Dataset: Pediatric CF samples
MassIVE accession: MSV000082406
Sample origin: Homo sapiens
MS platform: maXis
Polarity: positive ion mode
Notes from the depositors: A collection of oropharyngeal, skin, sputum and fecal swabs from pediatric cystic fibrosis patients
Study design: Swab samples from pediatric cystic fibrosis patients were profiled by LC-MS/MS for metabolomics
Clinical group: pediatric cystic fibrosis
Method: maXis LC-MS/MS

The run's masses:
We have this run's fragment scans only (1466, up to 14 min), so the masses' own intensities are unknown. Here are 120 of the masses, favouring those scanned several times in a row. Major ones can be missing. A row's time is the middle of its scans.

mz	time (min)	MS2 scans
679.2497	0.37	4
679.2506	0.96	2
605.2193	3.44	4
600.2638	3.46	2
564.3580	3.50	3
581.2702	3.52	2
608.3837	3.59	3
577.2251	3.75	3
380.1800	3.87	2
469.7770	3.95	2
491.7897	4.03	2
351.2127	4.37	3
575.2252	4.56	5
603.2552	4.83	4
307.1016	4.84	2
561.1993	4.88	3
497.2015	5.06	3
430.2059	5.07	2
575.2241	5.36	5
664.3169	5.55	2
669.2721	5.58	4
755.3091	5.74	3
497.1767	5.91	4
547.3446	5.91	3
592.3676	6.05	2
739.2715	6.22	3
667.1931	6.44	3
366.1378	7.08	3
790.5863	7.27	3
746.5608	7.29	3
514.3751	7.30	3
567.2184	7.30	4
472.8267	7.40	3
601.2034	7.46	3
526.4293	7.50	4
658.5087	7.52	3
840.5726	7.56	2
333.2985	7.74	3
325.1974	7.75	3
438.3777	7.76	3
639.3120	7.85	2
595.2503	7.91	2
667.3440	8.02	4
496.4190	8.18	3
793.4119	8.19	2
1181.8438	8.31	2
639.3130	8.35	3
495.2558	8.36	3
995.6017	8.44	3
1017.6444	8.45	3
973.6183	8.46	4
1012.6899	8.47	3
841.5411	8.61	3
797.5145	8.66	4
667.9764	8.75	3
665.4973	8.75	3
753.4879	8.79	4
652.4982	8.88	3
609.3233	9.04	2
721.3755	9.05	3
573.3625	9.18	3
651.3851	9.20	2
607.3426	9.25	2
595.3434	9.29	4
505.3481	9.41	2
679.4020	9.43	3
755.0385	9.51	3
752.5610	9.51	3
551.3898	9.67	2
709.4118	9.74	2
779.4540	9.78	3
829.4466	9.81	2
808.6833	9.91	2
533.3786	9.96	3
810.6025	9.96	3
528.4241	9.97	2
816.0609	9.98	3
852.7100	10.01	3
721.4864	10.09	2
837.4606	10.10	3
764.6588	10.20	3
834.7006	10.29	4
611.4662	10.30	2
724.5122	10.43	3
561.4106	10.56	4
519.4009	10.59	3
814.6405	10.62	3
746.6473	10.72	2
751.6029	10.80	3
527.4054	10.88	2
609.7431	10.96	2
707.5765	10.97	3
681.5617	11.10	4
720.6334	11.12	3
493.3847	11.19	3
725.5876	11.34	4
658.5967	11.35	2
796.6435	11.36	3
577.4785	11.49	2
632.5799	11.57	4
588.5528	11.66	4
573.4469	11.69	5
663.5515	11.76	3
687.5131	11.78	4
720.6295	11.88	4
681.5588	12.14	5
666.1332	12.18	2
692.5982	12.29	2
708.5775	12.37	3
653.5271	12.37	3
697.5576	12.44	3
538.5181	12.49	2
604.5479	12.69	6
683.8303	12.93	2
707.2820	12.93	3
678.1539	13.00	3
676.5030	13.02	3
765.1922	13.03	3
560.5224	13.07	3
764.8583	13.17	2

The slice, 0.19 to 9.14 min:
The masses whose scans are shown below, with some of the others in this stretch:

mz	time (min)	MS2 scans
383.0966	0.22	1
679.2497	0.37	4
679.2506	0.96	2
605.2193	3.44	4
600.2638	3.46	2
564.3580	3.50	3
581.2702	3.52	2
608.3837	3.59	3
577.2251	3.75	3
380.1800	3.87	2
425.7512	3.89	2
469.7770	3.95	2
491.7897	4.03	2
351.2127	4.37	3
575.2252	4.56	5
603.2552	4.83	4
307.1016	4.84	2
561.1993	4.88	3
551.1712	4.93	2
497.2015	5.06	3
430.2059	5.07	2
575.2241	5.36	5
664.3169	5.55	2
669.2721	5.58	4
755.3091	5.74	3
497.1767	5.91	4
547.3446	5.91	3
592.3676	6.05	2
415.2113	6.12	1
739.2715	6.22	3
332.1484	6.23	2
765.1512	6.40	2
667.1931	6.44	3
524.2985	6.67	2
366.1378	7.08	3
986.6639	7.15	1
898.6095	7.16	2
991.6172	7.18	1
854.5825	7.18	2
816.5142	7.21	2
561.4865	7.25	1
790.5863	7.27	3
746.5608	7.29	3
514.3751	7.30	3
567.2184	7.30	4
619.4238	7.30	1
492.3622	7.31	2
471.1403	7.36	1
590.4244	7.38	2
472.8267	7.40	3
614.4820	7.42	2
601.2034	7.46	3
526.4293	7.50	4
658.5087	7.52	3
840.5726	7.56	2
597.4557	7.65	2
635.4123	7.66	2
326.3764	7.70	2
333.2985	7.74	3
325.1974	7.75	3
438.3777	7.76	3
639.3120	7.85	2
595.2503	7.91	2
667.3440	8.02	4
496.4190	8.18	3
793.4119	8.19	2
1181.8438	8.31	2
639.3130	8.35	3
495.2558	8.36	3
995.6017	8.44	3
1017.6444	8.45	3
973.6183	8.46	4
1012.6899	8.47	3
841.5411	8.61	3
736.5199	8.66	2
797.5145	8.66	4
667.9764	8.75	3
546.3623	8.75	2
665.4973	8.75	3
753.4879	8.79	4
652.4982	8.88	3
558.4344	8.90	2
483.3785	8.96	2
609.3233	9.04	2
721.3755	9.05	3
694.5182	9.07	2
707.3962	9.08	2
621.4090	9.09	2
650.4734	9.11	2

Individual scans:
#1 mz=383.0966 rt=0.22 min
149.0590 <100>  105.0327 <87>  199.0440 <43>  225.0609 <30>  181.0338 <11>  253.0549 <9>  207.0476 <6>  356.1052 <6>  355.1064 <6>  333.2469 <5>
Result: C17H19O10+ fits the precursor's mass; [M+H]+ of C17H18O10. Structure not assigned.
Peak formulas, by exact mass:
m/z 253.0549 C8H13O9+
m/z 225.0609 C7H13O8+
m/z 199.0440 C5H11O8+
m/z 181.0338 C5H9O7+
m/z 149.0590 C9H9O2+
m/z 105.0327 C7H5O+

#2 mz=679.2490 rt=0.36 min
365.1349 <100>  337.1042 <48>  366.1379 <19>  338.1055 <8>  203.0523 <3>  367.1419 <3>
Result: C27H43N4O14S+ fits the precursor's mass; [M+H]+ of C27H42N4O14S. Structure not assigned.

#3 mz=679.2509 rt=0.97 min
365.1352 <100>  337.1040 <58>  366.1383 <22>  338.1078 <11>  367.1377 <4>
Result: Precursor ion composition C21H48N2O20P+; no structure assigned.
Peak formulas, by exact mass:
m/z 337.1040 C13H22O8P+

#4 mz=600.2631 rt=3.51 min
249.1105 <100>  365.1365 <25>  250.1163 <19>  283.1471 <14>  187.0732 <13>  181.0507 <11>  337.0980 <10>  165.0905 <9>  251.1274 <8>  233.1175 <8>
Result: [M+NH4]+ of C28H38O13: Lyoniresinol 9'-glucoside, COc1cc(C2c3c(cc(OC)c(O)c3OC)CC(CO)C2COC2OC(CO)C(O)C(O)C2O)cc(OC)c1O, or an isomer much like it.
Structure candidates for C28H38O13 [M+NH4]+, most likely first:
Lyoniresinol 9'-glucoside, COc1cc(C2c3c(cc(OC)c(O)c3OC)CC(CO)C2COC2OC(CO)C(O)C(O)C2O)cc(OC)c1O, p=0.19
COc1cc(C2c3c(cc(OC)c(OC)c3O)CC(CO)C2COC2OC(CO)C(O)C(O)C2O)cc(OC)c1O, p=0.08
COc1cc(C2c3c(cc(OC)c(OC)c3O)CC(COC3OC(CO)C(O)C(O)C3O)C2CO)cc(O)c1OC, p=0.07
COc1cc(C2c3cc(OC)c(O)c(OC)c3CC(CO)C2COC2OC(CO)C(O)C(O)C2O)cc(OC)c1O, p=0.06
none of these, p=0.60
Peak formulas, by exact mass:
m/z 337.0980 C9H21O13+
m/z 283.1471 C22H19+
m/z 251.1274 C14H19O4+
m/z 249.1105 C14H17O4+
m/z 233.1175 C14H17O3+
m/z 181.0507 C12H7NO+•
m/z 165.0905 C10H13O2+

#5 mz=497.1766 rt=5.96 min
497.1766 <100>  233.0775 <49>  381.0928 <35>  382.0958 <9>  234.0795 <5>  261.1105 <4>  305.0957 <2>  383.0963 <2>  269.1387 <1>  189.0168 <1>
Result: C25H30NaO9+; most likely C25H30O9 as [M+Na]+. No structure assigned. Likely class: Benzene and substituted derivatives.
Peak formulas, by exact mass:
m/z 497.1766 C25H30NaO9+ (precursor)
m/z 381.0928 C19H18NaO7+
m/z 261.1105 C15H17O4+
m/z 233.0775 C11H14NaO4+

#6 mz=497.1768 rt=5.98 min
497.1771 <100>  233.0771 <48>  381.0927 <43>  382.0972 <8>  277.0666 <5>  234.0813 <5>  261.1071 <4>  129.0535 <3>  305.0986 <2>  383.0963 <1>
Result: C25H30NaO9+; most likely C25H30O9 as [M+Na]+. No structure assigned. Likely class: Benzene and substituted derivatives.
Peak formulas, by exact mass:
m/z 497.1771 C25H30NaO9+ (precursor)
m/z 381.0927 C19H18NaO7+
m/z 305.0986 C14H18NaO6+
m/z 277.0666 C12H14NaO6+
m/z 233.0771 C11H14NaO4+
m/z 129.0535 C6H9O3+

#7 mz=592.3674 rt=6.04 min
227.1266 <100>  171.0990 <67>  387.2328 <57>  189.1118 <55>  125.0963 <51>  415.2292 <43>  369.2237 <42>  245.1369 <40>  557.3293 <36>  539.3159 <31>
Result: C29H54NO11+; most likely C29H50O11 as [M+NH4]+. No structure assigned.
Peak formulas, by exact mass:
m/z 557.3293 C29H49O10+ loss of H2O + NH3
m/z 415.2292 C21H35O8+
m/z 245.1369 C12H21O5+
m/z 227.1266 C12H19O4+
m/z 189.1118 C9H17O4+
m/z 125.0963 C8H13O+

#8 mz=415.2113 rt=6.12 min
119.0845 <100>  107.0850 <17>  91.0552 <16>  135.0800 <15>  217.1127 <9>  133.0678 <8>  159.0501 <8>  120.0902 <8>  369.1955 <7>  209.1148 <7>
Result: The ion is C24H31O6+.
Peak formulas, by exact mass:
m/z 135.0800 C9H11O+
m/z 119.0845 C9H11+
m/z 107.0850 C8H11+

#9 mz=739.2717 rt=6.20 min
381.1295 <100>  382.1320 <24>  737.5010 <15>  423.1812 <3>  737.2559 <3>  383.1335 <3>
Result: The ion is C40H44NaO12+.
Peak formulas, by exact mass:
m/z 381.1295 C20H22NaO6+

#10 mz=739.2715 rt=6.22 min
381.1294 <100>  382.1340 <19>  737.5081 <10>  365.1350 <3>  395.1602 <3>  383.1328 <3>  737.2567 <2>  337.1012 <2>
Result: The ion is C40H44NaO12+.
Peak formulas, by exact mass:
m/z 381.1294 C20H22NaO6+

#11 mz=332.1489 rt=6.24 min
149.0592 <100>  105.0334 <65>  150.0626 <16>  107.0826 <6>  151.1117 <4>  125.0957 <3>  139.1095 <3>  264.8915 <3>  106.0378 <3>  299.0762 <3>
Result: Best structure, with high confidence: Diethylene glycol dibenzoate, O=C(OCCOCCOC(=O)c1ccccc1)c1ccccc1 (C18H18O5, [M+NH4]+). Likely class: Benzene and substituted derivatives.
Structure candidates for C18H18O5 [M+NH4]+, most likely first:
Diethylene glycol dibenzoate, O=C(OCCOCCOC(=O)c1ccccc1)c1ccccc1, p=0.93
none of these, p=0.07
Peak formulas, by exact mass:
m/z 149.0592 C9H9O2+ (*CCOC(=O)c1ccccc1)
m/z 105.0334 C7H5O+ benzoyl

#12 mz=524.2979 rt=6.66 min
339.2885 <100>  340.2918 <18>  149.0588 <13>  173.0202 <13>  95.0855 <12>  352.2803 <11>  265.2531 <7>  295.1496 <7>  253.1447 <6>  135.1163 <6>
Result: The ion is C24H47NO9P+. Likely class: Glycerophospholipids.
Peak formulas, by exact mass:
m/z 339.2885 C21H39O3+
m/z 265.2531 C18H33O+
m/z 173.0202 C3H10O6P+
m/z 149.0588 C9H9O2+
m/z 135.1163 C10H15+
m/z 95.0855 C7H11+

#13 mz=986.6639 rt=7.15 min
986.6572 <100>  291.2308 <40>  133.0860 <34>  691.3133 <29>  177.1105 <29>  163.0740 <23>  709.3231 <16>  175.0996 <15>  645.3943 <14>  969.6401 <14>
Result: Ion formula probably C49H96NO18+.
Peak formulas, by exact mass:
m/z 986.6572 C49H96NO18+ (precursor)
m/z 291.2308 C19H31O2+
m/z 175.0996 C11H13NO+•
m/z 163.0740 C10H11O2+
m/z 133.0860 C6H13O3+

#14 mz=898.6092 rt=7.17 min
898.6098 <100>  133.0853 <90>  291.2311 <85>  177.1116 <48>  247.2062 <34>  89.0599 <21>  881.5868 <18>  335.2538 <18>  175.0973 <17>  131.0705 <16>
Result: [M+NH4]+ of C45H84O16; best candidate, uncertain: CCCCCCCCCc1ccc(OCCOCCOCCOCCOCCOCCOCCOCCOCCOCCOCCOCCOCCOCCOCCO)cc1. This scan alone may not settle the call.
Structure candidates for C45H84O16 [M+NH4]+, most likely first:
CCCCCCCCCc1ccc(OCCOCCOCCOCCOCCOCCOCCOCCOCCOCCOCCOCCOCCOCCOCCO)cc1, p=0.62
none of these, p=0.38
Peak formulas, by exact mass:
m/z 898.6098 C45H88NO16+ (precursor)
m/z 291.2311 C19H31O2+
m/z 247.2062 C17H27O+
m/z 177.1116 C8H17O4+
m/z 133.0853 C6H13O3+
m/z 131.0705 C6H11O3+
m/z 89.0599 C4H9O2+

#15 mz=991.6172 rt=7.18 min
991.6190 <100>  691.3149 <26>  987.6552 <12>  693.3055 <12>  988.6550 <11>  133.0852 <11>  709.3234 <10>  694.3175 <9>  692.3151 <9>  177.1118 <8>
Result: Ion formula probably C49H92NaO18+. This ion alone may not settle the call.

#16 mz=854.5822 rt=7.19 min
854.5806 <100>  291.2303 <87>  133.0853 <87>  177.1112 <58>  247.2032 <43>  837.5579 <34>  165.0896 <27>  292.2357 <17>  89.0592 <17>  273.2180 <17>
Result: [M+NH4]+ of C43H80O15; a weak lead is CCCCCCCCCc1ccc(OCCOCCOCCOCCOCCOCCOCCOCCOCCOCCOCCOCCOCCOCCO)cc1 or something close to it.
Structure candidates for C43H80O15 [M+NH4]+, most likely first:
CCCCCCCCCc1ccc(OCCOCCOCCOCCOCCOCCOCCOCCOCCOCCOCCOCCOCCOCCO)cc1, p=0.41
CCCCCCC(C)(C)c1ccc(OCCOCCOCCOCCOCCOCCOCCOCCOCCOCCOCCOCCOCCOCCO)cc1, p=0.19
none of these, p=0.40
Peak formulas, by exact mass:
m/z 854.5806 C43H84NO15+ (precursor)
m/z 837.5579 C43H81O15+ loss of NH3
m/z 291.2303 C19H31O2+
m/z 177.1112 C8H17O4+
m/z 165.0896 C10H13O2+
m/z 133.0853 C6H13O3+
m/z 89.0592 C4H9O2+

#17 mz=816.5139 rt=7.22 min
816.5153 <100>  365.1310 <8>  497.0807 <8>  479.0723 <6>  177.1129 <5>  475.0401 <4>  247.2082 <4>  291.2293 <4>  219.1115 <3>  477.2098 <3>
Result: Ion formula probably C46H75NO9P+. This scan alone may not settle the call.

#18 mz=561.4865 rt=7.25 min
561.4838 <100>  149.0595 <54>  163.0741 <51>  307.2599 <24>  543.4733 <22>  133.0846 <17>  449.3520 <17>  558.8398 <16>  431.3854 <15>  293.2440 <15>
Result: Ion formula probably C36H65O4+.
Peak formulas, by exact mass:
m/z 561.4838 C36H65O4+ (precursor)
m/z 543.4733 C36H63O3+ loss of H2O
m/z 431.3854 C29H51O2+
m/z 163.0741 C10H11O2+
m/z 149.0595 C9H9O2+

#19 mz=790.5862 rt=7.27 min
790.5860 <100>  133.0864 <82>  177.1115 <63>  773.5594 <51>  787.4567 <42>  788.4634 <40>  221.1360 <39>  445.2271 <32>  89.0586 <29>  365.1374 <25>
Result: Ion formula probably C39H84NO14+.
Peak formulas, by exact mass:
m/z 790.5860 C39H84NO14+ (precursor)
m/z 773.5594 C39H81O14+ loss of NH3
m/z 177.1115 C8H17O4+
m/z 133.0864 C6H13O3+
m/z 89.0586 C4H9O2+

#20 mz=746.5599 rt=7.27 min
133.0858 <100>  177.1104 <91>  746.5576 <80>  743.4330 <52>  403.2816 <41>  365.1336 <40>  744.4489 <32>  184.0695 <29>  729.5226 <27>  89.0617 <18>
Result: Ion formula probably C37H80NO13+. This scan alone may not settle the call.

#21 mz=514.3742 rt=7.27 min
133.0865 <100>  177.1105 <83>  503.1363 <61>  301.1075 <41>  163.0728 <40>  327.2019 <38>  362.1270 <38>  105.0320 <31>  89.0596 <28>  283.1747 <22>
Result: By mass alone: 89.0596 C4H9O2+. Commonly read as 89.0596 (polyethylene glycol unit), though other structures fit. Formula: undetermined. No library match.

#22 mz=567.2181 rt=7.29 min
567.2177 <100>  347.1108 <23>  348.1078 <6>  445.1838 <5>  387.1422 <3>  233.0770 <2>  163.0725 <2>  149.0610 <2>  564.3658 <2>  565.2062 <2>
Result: Ion formula probably C29H36NaO10+. This scan alone may not settle the call.
Peak formulas, by exact mass:
m/z 567.2177 C29H36NaO10+ (precursor)
m/z 233.0770 C11H14NaO4+
m/z 163.0725 C8H12NaO2+

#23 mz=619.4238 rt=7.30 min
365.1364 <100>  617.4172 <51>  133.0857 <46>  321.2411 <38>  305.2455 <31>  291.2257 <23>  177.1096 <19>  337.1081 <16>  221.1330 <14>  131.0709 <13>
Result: By mass alone: 133.0857 C6H13O3+. Commonly read as 133.0857 (polyethylene glycol unit), though other structures fit. Formula: undetermined. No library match.

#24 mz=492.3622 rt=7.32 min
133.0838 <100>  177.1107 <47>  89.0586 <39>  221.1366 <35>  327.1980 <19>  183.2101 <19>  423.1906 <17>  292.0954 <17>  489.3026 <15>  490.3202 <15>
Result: By mass alone: 89.0586 C4H9O2+. Commonly read as 89.0586 (polyethylene glycol unit), though other structures fit. Formula: undetermined. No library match.

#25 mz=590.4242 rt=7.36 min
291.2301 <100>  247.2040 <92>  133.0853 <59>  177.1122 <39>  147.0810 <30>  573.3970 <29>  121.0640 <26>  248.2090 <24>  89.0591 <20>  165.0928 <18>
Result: [M+NH4]+ of C31H56O9; a weak lead is CCCCCCCCCc1ccc(OCCOCCOCCOCCOCCOCCOCCOCCO)cc1 or something close to it. Likely class: Benzene and substituted derivatives.
Structure candidates for C31H56O9 [M+NH4]+, most likely first:
CCCCCCC(C)(C)c1ccc(OCCOCCOCCOCCOCCOCCOCCOCCO)cc1, p=0.19
CCCCCCCCCc1ccc(OCCOCCOCCOCCOCCOCCOCCOCCO)cc1, p=0.19
none of these, p=0.62
Peak formulas, by exact mass:
m/z 573.3970 C31H57O9+ loss of NH3
m/z 291.2301 C19H31O2+
m/z 247.2040 C17H27O+
m/z 147.0810 C10H11O+
m/z 121.0640 C8H9O+

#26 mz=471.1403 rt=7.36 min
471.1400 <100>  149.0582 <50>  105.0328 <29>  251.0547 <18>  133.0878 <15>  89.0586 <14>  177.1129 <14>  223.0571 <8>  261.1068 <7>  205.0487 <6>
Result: By mass alone: 89.0586 C4H9O2+. Commonly read as 89.0586 (polyethylene glycol unit), though other structures fit. Formula: undetermined. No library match.

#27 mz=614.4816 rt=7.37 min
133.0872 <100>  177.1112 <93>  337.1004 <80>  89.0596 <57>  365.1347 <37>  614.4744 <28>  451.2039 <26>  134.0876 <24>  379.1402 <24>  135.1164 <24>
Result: Ion formula probably C31H68NO10+.

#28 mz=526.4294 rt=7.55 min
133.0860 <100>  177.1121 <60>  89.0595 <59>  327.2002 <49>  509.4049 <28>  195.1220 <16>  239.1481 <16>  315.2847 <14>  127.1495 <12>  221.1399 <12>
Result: C27H60NO8+; most likely C27H56O8 as [M+NH4]+. No structure assigned. Likely class: Organooxygen compounds.
Structure candidates for C27H56O8 [M+NH4]+, most likely first:
CCCCCCCCCCCCCOCCOCCOCCOCCOCCOCCOCCO, p=0.19
CCCCCCCCCCCC(C)OCCOCCOCCOCCOCCOCCOCCO (in silico), p=0.10
none of these, p=0.71
Peak formulas, by exact mass:
m/z 509.4049 C27H57O8+ loss of NH3
m/z 327.2002 C14H31O8+
m/z 239.1481 C10H23O6+
m/z 195.1220 C8H19O5+

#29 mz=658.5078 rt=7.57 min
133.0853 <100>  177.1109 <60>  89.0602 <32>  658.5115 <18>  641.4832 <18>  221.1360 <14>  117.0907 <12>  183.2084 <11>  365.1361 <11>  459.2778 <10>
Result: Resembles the [M+NH4]+ spectrum of Polidocanol (CCCCCCCCCCCCOCCOCCOCCOCCOCCOCCOCCOCCOCCO, m/z 600.4681); the precursor differs by +C3H6O. Formula C33H68O11, [M+NH4]+. The formula is firmer than the structure.
Peak formulas, by exact mass:
m/z 658.5115 C33H72NO11+ (precursor)
m/z 641.4832 C33H69O11+ loss of NH3
m/z 177.1109 C8H17O4+
m/z 133.0853 C6H13O3+
m/z 117.0907 C6H13O2+
m/z 89.0602 C4H9O2+

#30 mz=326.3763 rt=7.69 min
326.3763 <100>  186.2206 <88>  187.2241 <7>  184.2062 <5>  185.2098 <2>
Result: [M]+ of C22H48N: Didecyl-dimethylammonium, CCCCCCCCCC[N+](C)(C)CCCCCCCCCC, or an isomer much like it. Likely class: Organonitrogen compounds.
Peak formulas, by exact mass:
m/z 326.3763 C22H48N+ (precursor)
m/z 186.2206 C12H28N+
m/z 184.2062 C12H26N+

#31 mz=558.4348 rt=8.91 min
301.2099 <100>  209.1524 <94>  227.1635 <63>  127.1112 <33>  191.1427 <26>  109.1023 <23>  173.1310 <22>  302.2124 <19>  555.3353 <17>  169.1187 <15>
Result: Ion formula probably C31H60NO7+. This scan alone may not settle the call.
Peak formulas, by exact mass:
m/z 227.1635 C13H23O3+
m/z 209.1524 C13H21O2+
m/z 191.1427 C13H19O+
m/z 173.1310 C13H17+
m/z 127.1112 C8H15O+

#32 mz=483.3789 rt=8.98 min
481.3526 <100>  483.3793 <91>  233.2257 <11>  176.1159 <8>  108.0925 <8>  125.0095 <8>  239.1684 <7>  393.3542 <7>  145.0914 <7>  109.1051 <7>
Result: Ion formula probably C30H52NaO3+. This scan alone may not settle the call.

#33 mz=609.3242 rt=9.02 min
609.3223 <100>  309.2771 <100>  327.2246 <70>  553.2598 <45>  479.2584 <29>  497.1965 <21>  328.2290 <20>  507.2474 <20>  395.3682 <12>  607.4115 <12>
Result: Mass differences fit C4H8 to 553.2598. Formula: undetermined. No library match.

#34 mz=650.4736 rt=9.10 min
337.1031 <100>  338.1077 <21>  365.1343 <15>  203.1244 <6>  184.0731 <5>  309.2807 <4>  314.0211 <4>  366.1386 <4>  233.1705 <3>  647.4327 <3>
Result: Ion formula probably C34H69NO8P+. This scan alone may not settle the call.
Peak formulas, by exact mass:
m/z 337.1031 C13H22O8P+
m/z 184.0731 C5H15NO4P+

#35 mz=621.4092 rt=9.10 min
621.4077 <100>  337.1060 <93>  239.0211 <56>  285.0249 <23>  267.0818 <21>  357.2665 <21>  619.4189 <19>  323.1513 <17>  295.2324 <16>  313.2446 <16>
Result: Formula: undetermined. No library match.

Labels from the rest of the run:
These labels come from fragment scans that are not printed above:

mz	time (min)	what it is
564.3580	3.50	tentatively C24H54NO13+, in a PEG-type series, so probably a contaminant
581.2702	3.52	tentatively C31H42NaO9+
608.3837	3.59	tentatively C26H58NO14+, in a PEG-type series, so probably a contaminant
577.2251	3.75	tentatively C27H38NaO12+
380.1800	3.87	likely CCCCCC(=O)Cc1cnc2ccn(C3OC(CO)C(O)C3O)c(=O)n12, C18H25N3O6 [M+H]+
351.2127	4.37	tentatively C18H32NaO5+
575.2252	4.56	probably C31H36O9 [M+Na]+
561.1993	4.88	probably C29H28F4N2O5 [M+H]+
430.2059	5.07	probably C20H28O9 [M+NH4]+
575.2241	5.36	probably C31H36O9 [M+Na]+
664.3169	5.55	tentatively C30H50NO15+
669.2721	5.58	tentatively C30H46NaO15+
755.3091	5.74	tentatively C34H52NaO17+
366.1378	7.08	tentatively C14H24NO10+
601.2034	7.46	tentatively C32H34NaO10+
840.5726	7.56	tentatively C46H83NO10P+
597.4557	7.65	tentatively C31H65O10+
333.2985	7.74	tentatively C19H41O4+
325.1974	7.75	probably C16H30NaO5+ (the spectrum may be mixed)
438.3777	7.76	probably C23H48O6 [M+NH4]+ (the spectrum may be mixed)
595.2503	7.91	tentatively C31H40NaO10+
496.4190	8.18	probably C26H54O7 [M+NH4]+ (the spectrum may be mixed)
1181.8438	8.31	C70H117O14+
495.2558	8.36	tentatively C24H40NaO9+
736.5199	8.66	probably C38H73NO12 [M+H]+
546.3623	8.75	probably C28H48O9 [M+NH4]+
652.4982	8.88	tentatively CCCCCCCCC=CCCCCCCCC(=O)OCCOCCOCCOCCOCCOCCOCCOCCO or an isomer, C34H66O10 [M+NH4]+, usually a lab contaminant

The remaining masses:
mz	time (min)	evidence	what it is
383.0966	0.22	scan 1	probably C17H18O10 [M+H]+
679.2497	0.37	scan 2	probably C27H42N4O14S [M+H]+
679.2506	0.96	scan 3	C21H48N2O20P+
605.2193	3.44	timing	probably [M+Na]+ of the molecule that gives 600.2638 (Lyoniresinol 9'-glucoside or an isomer)
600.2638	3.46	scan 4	Lyoniresinol 9'-glucoside or an isomer, C28H38O13 [M+NH4]+
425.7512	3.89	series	likely an ethoxylated polymer, in a series with steps of C2H4O
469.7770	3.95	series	likely an ethoxylated polymer, in a series with steps of C2H4O
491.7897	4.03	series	likely an ethoxylated polymer, in a series with steps of C2H4O
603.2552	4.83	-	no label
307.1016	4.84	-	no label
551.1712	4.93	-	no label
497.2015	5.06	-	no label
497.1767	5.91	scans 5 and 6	probably C25H30O9 [M+Na]+
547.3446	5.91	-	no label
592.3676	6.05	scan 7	probably C29H50O11 [M+NH4]+
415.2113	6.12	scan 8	C24H31O6+
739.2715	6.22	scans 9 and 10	C40H44NaO12+
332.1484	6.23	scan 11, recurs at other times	Diethylene glycol dibenzoate, C18H18O5 [M+NH4]+, usually a lab contaminant (perhaps background, or a peak's tail)
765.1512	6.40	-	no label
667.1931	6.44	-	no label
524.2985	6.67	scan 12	C24H47NO9P+
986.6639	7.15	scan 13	tentatively C49H96NO18+
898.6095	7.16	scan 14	tentatively CCCCCCCCCc1ccc(OCCOCCOCCOCCOCCOCCOCCOCCOCCOCCOCCOCCOCCOCCOCCO)cc1, C45H84O16 [M+NH4]+, usually a lab contaminant
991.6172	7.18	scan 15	tentatively C49H92NaO18+
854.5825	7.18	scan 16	tentatively CCCCCCCCCc1ccc(OCCOCCOCCOCCOCCOCCOCCOCCOCCOCCOCCOCCOCCOCCO)cc1 or an isomer, C43H80O15 [M+NH4]+, usually a lab contaminant
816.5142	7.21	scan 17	tentatively C46H75NO9P+, in a PEG-type series, so probably a contaminant
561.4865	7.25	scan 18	tentatively C36H65O4+
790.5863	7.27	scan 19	tentatively C39H84NO14+
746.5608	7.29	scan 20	tentatively C37H80NO13+
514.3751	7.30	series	likely an ethoxylated polymer, in a series with steps of C2H4O
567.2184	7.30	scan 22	tentatively C29H36NaO10+
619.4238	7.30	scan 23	no label
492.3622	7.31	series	likely an ethoxylated polymer, in a series with steps of C2H4O
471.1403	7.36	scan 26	no label
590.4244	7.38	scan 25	tentatively CCCCCCCCCc1ccc(OCCOCCOCCOCCOCCOCCOCCOCCO)cc1 or an isomer, C31H56O9 [M+NH4]+, usually a lab contaminant
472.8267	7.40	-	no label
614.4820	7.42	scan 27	tentatively C31H68NO10+
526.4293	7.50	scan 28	probably C27H56O8 [M+NH4]+
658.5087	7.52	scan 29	probably C33H68O11 [M+NH4]+
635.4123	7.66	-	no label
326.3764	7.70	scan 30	Didecyl-dimethylammonium or an isomer, C22H48N [M]+, usually a lab contaminant
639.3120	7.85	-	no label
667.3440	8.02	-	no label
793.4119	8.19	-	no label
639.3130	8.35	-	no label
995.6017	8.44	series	likely an ethoxylated polymer, in a series with steps of C2H4O
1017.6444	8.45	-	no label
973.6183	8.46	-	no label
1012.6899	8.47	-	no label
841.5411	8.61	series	likely an ethoxylated polymer, in a series with steps of C2H4O
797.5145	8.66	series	likely an ethoxylated polymer, in a series with steps of C2H4O
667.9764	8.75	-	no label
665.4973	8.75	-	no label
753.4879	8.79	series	likely an ethoxylated polymer, in a series with steps of C2H4O
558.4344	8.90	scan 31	tentatively C31H60NO7+
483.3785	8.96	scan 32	tentatively C30H52NaO3+
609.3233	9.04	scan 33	no label
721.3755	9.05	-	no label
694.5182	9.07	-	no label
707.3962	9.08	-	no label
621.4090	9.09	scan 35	no label
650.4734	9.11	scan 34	tentatively C34H69NO8P+

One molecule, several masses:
- At 3.46 min, 2 masses probably come from one molecule, Lyoniresinol 9'-glucoside or an isomer (C28H38O13): 600.2638 [M+NH4]+ and 605.2193 [M+Na]+.